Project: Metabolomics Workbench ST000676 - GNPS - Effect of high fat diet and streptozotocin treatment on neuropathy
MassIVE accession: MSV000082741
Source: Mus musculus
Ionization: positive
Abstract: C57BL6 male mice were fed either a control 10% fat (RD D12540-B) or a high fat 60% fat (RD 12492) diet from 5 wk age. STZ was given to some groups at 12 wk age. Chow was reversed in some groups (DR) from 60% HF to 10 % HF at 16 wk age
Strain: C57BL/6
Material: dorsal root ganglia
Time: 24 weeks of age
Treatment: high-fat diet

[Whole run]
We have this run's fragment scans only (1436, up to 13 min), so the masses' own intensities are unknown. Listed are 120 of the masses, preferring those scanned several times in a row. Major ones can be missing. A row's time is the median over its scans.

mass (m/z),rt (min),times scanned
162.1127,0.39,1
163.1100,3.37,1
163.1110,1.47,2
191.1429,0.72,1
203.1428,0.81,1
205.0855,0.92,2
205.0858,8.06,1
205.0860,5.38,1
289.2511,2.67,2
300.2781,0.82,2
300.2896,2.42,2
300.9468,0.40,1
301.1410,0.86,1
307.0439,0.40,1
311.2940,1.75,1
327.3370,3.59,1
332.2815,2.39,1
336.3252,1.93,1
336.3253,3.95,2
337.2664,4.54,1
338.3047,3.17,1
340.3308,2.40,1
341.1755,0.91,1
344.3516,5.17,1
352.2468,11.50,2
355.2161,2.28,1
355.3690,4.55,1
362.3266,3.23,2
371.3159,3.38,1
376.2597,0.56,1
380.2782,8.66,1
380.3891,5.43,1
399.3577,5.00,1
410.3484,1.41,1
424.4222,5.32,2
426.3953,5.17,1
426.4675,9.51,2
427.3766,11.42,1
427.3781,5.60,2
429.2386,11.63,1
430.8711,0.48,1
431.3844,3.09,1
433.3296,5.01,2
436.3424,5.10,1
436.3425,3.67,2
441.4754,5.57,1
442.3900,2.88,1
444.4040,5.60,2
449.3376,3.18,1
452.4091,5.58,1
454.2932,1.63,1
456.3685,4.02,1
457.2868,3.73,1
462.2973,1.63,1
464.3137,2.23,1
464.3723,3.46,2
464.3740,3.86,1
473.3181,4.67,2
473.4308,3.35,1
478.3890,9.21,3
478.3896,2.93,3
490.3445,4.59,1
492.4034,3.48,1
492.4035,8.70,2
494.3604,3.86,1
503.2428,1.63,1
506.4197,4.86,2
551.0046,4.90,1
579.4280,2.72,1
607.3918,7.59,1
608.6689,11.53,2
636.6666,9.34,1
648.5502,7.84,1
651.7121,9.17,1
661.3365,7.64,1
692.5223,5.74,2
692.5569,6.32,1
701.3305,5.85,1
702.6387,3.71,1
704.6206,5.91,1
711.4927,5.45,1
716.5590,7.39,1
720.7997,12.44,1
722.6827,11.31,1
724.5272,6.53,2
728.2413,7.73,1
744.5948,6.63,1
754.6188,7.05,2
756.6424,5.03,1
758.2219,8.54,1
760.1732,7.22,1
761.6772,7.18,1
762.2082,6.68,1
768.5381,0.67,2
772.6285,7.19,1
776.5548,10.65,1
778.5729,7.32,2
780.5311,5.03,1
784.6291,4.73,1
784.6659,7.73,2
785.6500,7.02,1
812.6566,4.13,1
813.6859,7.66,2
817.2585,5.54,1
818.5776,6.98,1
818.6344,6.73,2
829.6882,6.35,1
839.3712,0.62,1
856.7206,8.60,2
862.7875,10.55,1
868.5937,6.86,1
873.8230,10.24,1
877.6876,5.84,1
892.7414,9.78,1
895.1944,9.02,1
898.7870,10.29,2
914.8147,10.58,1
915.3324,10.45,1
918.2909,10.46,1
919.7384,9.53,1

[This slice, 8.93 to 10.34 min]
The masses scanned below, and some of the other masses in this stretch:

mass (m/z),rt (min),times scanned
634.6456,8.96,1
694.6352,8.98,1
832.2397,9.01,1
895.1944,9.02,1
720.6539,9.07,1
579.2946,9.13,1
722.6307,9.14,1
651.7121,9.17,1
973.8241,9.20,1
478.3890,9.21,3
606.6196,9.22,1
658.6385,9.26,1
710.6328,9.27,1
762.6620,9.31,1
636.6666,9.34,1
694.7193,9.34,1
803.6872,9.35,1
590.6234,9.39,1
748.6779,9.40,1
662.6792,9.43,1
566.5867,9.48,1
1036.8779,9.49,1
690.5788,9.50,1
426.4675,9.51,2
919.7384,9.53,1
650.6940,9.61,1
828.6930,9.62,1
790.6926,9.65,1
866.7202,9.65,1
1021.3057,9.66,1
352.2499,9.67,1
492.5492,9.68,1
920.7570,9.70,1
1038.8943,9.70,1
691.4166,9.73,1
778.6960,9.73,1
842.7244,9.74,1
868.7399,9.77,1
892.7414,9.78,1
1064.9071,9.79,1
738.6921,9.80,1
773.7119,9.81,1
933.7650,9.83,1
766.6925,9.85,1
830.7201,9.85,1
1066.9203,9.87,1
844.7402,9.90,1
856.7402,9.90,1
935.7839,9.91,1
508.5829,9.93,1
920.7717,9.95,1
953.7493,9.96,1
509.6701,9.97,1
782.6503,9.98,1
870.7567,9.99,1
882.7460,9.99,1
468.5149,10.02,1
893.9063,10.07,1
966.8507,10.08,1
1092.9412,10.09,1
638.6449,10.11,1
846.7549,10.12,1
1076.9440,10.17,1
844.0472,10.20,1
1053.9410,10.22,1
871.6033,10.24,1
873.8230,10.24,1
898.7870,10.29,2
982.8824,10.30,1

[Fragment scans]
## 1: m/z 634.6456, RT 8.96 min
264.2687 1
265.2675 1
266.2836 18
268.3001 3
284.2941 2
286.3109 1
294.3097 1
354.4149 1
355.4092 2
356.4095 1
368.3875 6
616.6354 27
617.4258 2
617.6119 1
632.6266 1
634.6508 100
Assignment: Ion formula C42H84NO2+; adduct and structure open. Estimated probability 1.00.
Fragment ions: 266.2836 C18H36N+; 268.3001 C18H38N+; 284.2941 C18H38NO+; 368.3875 C24H50NO+; 616.6354 C42H82NO+ (loss of H2O); 634.6508 C42H84NO2+ (precursor)

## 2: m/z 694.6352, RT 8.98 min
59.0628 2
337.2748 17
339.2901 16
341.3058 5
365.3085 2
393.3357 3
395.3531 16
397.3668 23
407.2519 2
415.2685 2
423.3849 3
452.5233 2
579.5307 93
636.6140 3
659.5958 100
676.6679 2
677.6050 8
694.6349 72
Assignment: Fragments are those of a diacylglycerol. Mass fits DG 40:2, C43H80O5, as [M+NH4]+. Only the total of carbons and double bonds is known.
Fragment ions: 337.2748 C21H37O3+; 339.2901 C21H39O3+; 341.3058 C21H41O3+; 395.3531 C25H47O3+; 397.3668 C25H49O3+; 579.5307 C37H71O4+; 659.5958 C43H79O4+ (loss of H2O + NH3); 677.6050 C43H81O5+ (loss of NH3); 694.6349 C43H84NO5+ (precursor)

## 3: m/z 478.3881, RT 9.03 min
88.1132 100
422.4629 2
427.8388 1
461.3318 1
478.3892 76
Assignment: Best ion formula, uncertain: C29H52NO4+. Estimated probability 0.64.
Fragment ions: 88.1132 C5H14N+; 478.3892 C29H52NO4+ (precursor)

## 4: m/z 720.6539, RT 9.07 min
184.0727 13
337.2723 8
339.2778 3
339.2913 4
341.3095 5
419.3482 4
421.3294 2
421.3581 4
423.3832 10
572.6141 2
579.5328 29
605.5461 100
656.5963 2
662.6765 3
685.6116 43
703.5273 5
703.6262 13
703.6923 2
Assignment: C45H86NO5+; most likely C45H82O5 as [M+NH4]+. No structure assigned. Estimated probability 0.93. Class: Glycerolipids.
Fragment ions: 337.2723 C21H37O3+; 419.3482 C27H47O3+; 423.3832 C27H51O3+; 579.5328 C37H71O4+; 605.5461 C39H73O4+; 685.6116 C45H81O4+ (loss of H2O + NH3); 703.6262 C45H83O5+ (loss of NH3)

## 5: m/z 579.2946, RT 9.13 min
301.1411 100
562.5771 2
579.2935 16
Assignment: Ion formula C32H44NaO8+; adduct and structure open. A better scan would help confirm this. Estimated probability 0.93.

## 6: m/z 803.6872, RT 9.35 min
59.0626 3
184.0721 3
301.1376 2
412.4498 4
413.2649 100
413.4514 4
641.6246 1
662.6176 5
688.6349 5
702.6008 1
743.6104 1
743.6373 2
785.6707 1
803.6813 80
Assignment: Best ion formula, uncertain: C49H91N2O6+. Another ion of the same compound would help confirm this. Estimated probability 0.89.
Fragment ions: 688.6349 C48H82NO+; 803.6813 C49H91N2O6+ (precursor)

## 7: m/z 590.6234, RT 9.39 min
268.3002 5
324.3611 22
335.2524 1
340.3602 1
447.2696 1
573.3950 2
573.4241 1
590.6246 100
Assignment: Best ion formula, uncertain: C40H80NO+. Estimated probability 0.85.
Fragment ions: 268.3002 C18H38N+; 324.3611 C22H46N+; 590.6246 C40H80NO+ (precursor)
Ranked candidates for C40H79NO [M+H]+: N-[(E)-docos-13-enyl]octadecanamide, CCCCCCCCC=CCCCCCCCCCCCCNC(=O)CCCCCCCCCCCCCCCCC 0.42; N-[(Z)-octadec-9-enyl]docosanamide, CCCCCCCCC=CCCCCCCCCNC(=O)CCCCCCCCCCCCCCCCCCCCC 0.21; not listed 0.37

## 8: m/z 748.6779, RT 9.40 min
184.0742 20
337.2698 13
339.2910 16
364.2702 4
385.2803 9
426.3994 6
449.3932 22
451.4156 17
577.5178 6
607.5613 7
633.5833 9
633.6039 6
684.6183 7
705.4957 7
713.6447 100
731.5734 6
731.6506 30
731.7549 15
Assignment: Best ion formula, uncertain: C47H90NO5+. A better scan would help confirm this. Estimated probability 0.86.
Fragment ions: 451.4156 C29H55O3+; 577.5178 C37H69O4+; 607.5613 C39H75O4+; 633.5833 C41H77O4+; 713.6447 C47H85O4+ (loss of H2O + NH3); 731.6506 C47H87O5+ (loss of NH3)

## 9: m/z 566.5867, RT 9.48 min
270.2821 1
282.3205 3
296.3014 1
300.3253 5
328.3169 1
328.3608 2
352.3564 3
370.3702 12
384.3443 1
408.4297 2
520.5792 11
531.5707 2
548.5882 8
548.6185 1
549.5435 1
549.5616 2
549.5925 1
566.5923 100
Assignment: Precursor loses NH3 to 549.5616, CH2O2 to 520.5792. No confident formula. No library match.

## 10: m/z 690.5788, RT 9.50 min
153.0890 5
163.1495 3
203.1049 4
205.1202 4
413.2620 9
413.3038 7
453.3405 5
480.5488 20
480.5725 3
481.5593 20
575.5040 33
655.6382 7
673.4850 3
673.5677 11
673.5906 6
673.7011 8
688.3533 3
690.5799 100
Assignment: No confident formula. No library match.

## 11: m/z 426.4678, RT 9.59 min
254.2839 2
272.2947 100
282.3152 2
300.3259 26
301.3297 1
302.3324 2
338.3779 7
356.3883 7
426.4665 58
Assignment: C28H60NO+; most likely C28H59NO as [M+H]+. No structure assigned. Estimated probability 0.70.
Fragment ions: 272.2947 C17H38NO+; 300.3259 C19H42NO+; 338.3779 C23H48N+ (loss of C5H12O); 356.3883 C23H50NO+ (loss of C5H10); 426.4665 C28H60NO+ (precursor)

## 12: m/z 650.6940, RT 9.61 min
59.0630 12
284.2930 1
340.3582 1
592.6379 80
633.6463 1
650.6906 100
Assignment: Tentative formulas, best first: C42H88N3O+, score 0.10. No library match.

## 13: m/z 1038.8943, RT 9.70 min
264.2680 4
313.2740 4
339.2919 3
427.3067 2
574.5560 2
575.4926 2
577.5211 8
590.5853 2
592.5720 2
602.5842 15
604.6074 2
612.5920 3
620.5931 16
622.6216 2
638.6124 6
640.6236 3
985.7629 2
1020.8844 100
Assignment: C62H120NO10+; most likely C62H119NO10 as [M+H]+. No structure assigned. Estimated probability 0.95.
Fragment ions: 577.5211 C37H69O4+; 602.5842 C40H76NO2+; 620.5931 C40H78NO3+; 638.6124 C40H80NO4+; 1020.8844 C62H118NO9+ (loss of H2O)
Ranked candidates for C62H119NO10 [M+H]+: CCCCCCCCCCCCCC=CC(O)C(COC1OC(CO)C(O)C(O)C1OC(=O)CCCCCCCCCCCCCCC)NC(=O)C(O)CCCCCCCCCCCCCCCCCCCC 0.08; CCCCCCCCCCCC=CC(O)C(COC1OC(CO)C(O)C(O)C1OC(=O)CCCCCCCCCCCCCCC)NC(=O)C(O)CCCCCCCCCCCCCCCCCCCCCC 0.05; not listed 0.87

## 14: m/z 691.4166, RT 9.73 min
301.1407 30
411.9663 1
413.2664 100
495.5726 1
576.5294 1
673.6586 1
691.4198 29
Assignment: Best ion formula, uncertain: C40H60NaO8+. A better scan would help confirm this. Estimated probability 0.76.

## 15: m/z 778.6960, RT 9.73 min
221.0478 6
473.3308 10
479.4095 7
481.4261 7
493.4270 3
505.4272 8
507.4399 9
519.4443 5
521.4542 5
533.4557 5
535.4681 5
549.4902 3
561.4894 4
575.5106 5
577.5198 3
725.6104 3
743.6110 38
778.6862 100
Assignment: Ion formula C48H92NO6+; adduct and structure open. Estimated probability 0.92. Class: Glycerolipids.
Fragment ions: 479.4095 C30H55O4+; 481.4261 C30H57O4+; 493.4270 C31H57O4+; 505.4272 C32H57O4+; 507.4399 C32H59O4+; 519.4443 C33H59O4+; 521.4542 C33H61O4+; 533.4557 C34H61O4+; 535.4681 C34H63O4+; 549.4902 C35H65O4+; 561.4894 C36H65O4+; 577.5198 C37H69O4+; 778.6862 C48H92NO6+ (precursor)

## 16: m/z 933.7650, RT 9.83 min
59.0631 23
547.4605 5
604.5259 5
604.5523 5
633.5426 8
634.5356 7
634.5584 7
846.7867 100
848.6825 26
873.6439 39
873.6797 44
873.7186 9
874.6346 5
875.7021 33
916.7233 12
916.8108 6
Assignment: Best ion formula, uncertain: C59H101N2O6+. Another ion of the same compound would help confirm this.

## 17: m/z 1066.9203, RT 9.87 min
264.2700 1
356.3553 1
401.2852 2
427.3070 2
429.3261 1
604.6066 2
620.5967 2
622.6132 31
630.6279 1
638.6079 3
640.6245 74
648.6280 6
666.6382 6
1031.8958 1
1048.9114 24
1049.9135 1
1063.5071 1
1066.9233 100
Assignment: [M+H]+ of C64H123NO10; a weak lead is CCCCCCCCCCCC=CC(O)C(COC1OC(CO)C(O)C(O)C1OC(=O)CCCCCCCCCCCCCCC)NC(=O)C(O)CCCCCCCCCCCCCCCCCCCCCCCC or something close to it. Estimated probability 0.52.
Fragment ions: 622.6132 C40H80NO3+; 640.6245 C40H82NO4+; 648.6280 C42H82NO3+; 666.6382 C42H84NO4+; 1048.9114 C64H122NO9+ (loss of H2O); 1066.9233 C64H124NO10+ (precursor)

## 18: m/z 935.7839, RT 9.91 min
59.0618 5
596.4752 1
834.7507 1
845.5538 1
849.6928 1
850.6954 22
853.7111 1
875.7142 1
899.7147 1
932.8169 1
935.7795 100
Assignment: Best ion formula, uncertain: C59H103N2O6+. Another ion of the same compound would help confirm this. Estimated probability 0.79.
Fragment ions: 849.6928 C55H93O6+ (loss of C4H10N2); 850.6954 C54H92NO6+ (loss of C5H11N); 875.7142 C57H95O6+ (loss of C2H8N2); 935.7795 C59H103N2O6+ (precursor)

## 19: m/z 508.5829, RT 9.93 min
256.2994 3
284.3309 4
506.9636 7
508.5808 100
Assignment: Ion formula C35H74N+; adduct and structure open. Estimated probability 0.90. Class: Organonitrogen compounds.
Fragment ions: 256.2994 C17H38N+; 284.3309 C19H42N+; 508.5808 C35H74N+ (precursor)
Ranked candidates: N-hexadecyl-N-methyloctadecan-1-amine, CCCCCCCCCCCCCCCCCCN(C)CCCCCCCCCCCCCCCC as [M+H]+ 0.33; heptadecyl-hexadecyl-dimethylazanium, CCCCCCCCCCCCCCCCC[N+](C)(C)CCCCCCCCCCCCCCCC as [M]+ 0.03; not listed 0.64

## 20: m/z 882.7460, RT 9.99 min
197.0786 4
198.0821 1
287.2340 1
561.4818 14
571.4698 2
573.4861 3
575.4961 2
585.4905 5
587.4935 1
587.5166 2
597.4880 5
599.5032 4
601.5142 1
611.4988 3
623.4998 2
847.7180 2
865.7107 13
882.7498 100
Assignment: Ion formula C56H100NO6+; adduct and structure open.

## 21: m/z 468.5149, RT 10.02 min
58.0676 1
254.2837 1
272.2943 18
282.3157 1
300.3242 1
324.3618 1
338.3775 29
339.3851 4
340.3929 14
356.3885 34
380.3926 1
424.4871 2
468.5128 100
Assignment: C31H66NO+; most likely C31H66NO as [M]+. No structure assigned. Estimated probability 0.74. Class: Organonitrogen compounds.
Fragment ions: 272.2943 C17H38NO+; 338.3775 C23H48N+; 340.3929 C23H50N+; 356.3885 C23H50NO+; 424.4871 C29H62N+ (loss of C2H4O); 468.5128 C31H66NO+ (precursor)

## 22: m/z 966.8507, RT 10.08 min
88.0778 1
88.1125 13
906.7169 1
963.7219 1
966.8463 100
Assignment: Best ion formula, uncertain: C62H112NO6+. Estimated probability 0.53.

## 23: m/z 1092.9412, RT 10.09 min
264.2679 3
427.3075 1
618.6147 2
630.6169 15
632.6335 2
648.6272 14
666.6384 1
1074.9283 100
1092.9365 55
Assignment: C66H126NO10+; most likely C66H125NO10 as [M+H]+. No structure assigned. Estimated probability 0.99.
Fragment ions: 630.6169 C42H80NO2+; 648.6272 C42H82NO3+; 1074.9283 C66H124NO9+ (loss of H2O); 1092.9365 C66H126NO10+ (precursor)
Ranked candidates for C66H125NO10 [M+H]+: CCCCCCC=CCCCCCCCCCC(=O)OC1C(OCC(NC(=O)C(O)CCCCCCCCCCCCCCCCCCCCCC)C(O)C=CCCCCCCCCCCCCC)OC(CO)C(O)C1O 0.15; not listed 0.85

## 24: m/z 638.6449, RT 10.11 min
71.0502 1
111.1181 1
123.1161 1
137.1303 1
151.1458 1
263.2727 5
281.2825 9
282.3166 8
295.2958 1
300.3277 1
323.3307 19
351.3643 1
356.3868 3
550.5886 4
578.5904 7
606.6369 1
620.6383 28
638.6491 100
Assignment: Ion formula C41H84NO3+; adduct and structure open. Estimated probability 0.98.
Fragment ions: 263.2727 C19H35+; 281.2825 C19H37O+; 282.3166 C19H40N+; 300.3277 C19H42NO+; 323.3307 C22H43O+; 356.3868 C23H50NO+; 550.5886 C37H76NO+ (loss of C4H8O2); 578.5904 C38H76NO2+ (loss of C3H8O); 638.6491 C41H84NO3+ (precursor)

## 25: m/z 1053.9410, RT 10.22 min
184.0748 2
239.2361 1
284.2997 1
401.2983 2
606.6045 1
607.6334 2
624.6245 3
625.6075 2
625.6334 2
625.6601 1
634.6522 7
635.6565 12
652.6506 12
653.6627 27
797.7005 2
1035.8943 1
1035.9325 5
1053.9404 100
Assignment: Best ion formula, uncertain: C63H125N2O9+. Another ion of the same compound would help confirm this. Estimated probability 0.58.
Fragment ions: 184.0748 C12H10NO+; 239.2361 C16H31O+; 401.2983 C21H41N2O5+; 607.6334 C41H83O2+; 624.6245 C40H82NO3+; 625.6075 C40H81O4+; 634.6522 C42H84NO2+; 797.7005 C47H93N2O7+; 1035.9325 C63H123N2O8+ (loss of H2O); 1053.9404 C63H125N2O9+ (precursor)

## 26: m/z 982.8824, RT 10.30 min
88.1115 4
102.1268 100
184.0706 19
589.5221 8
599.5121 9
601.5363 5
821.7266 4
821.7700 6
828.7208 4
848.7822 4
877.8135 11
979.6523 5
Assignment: Best ion formula, uncertain: C63H116NO6+. Estimated probability 0.72.
Fragment ions: 589.5221 C38H69O4+; 601.5363 C36H73O6+; 821.7700 C56H101O3+; 848.7822 C57H102NO3+

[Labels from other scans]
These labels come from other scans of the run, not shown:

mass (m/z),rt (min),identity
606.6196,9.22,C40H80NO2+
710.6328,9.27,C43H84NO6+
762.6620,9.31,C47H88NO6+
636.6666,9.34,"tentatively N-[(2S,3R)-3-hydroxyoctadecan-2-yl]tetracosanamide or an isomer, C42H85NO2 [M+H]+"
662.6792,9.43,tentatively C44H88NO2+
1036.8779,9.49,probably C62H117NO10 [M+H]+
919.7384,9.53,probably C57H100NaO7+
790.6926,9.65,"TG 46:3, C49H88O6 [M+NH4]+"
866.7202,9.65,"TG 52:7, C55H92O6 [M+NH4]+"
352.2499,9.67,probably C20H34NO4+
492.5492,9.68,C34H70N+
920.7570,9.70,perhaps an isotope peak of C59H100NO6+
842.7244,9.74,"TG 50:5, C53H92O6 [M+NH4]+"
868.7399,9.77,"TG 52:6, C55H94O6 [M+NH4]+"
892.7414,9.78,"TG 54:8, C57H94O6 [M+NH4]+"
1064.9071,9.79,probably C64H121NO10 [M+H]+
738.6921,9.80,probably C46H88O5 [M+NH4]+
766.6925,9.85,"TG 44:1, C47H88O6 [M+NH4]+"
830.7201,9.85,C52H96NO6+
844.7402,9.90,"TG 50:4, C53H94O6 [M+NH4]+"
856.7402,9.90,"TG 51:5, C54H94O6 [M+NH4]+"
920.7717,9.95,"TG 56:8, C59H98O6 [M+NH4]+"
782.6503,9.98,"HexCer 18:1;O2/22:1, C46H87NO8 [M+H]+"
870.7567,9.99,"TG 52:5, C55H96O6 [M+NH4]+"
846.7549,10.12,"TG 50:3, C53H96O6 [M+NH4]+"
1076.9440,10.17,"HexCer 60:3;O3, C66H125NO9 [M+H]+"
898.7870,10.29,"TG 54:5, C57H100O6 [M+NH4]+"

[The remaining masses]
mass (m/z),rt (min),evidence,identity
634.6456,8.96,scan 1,C42H84NO2+
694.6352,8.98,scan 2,"DG 40:2, C43H80O5 [M+NH4]+"
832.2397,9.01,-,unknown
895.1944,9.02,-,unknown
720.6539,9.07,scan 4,probably C45H82O5 [M+NH4]+
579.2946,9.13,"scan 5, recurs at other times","probably C32H44NaO8+ (perhaps background, or a peak's tail)"
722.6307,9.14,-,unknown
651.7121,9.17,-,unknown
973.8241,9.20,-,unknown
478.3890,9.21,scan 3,tentatively C29H52NO4+
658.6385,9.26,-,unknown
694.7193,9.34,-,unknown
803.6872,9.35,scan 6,tentatively C49H91N2O6+
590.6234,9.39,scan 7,tentatively C40H80NO+
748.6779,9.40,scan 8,tentatively C47H90NO5+
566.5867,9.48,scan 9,unknown
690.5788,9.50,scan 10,unknown
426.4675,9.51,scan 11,probably C28H59NO [M+H]+
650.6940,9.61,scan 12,unknown
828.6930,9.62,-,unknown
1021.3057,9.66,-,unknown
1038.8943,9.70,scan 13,probably C62H119NO10 [M+H]+
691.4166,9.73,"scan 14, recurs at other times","tentatively C40H60NaO8+ (perhaps background, or a peak's tail)"
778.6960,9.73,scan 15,C48H92NO6+
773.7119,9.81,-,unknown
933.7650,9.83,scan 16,tentatively C59H101N2O6+
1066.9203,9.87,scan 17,"tentatively CCCCCCCCCCCC=CC(O)C(COC1OC(CO)C(O)C(O)C1OC(=O)CCCCCCCCCCCCCCC)NC(=O)C(O)CCCCCCCCCCCCCCCCCCCCCCCC or an isomer, C64H123NO10 [M+H]+"
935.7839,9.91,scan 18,tentatively C59H103N2O6+
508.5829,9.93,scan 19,C35H74N+
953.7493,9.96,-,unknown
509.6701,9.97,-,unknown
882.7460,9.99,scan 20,probably C56H100NO6+
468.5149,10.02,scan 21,probably C31H66NO [M]+
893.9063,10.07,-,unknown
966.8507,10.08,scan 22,tentatively C62H112NO6+
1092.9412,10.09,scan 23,probably C66H125NO10 [M+H]+
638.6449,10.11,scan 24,C41H84NO3+
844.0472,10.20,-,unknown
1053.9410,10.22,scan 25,tentatively C63H125N2O9+
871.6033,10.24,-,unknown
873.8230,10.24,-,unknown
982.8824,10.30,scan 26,tentatively C63H116NO6+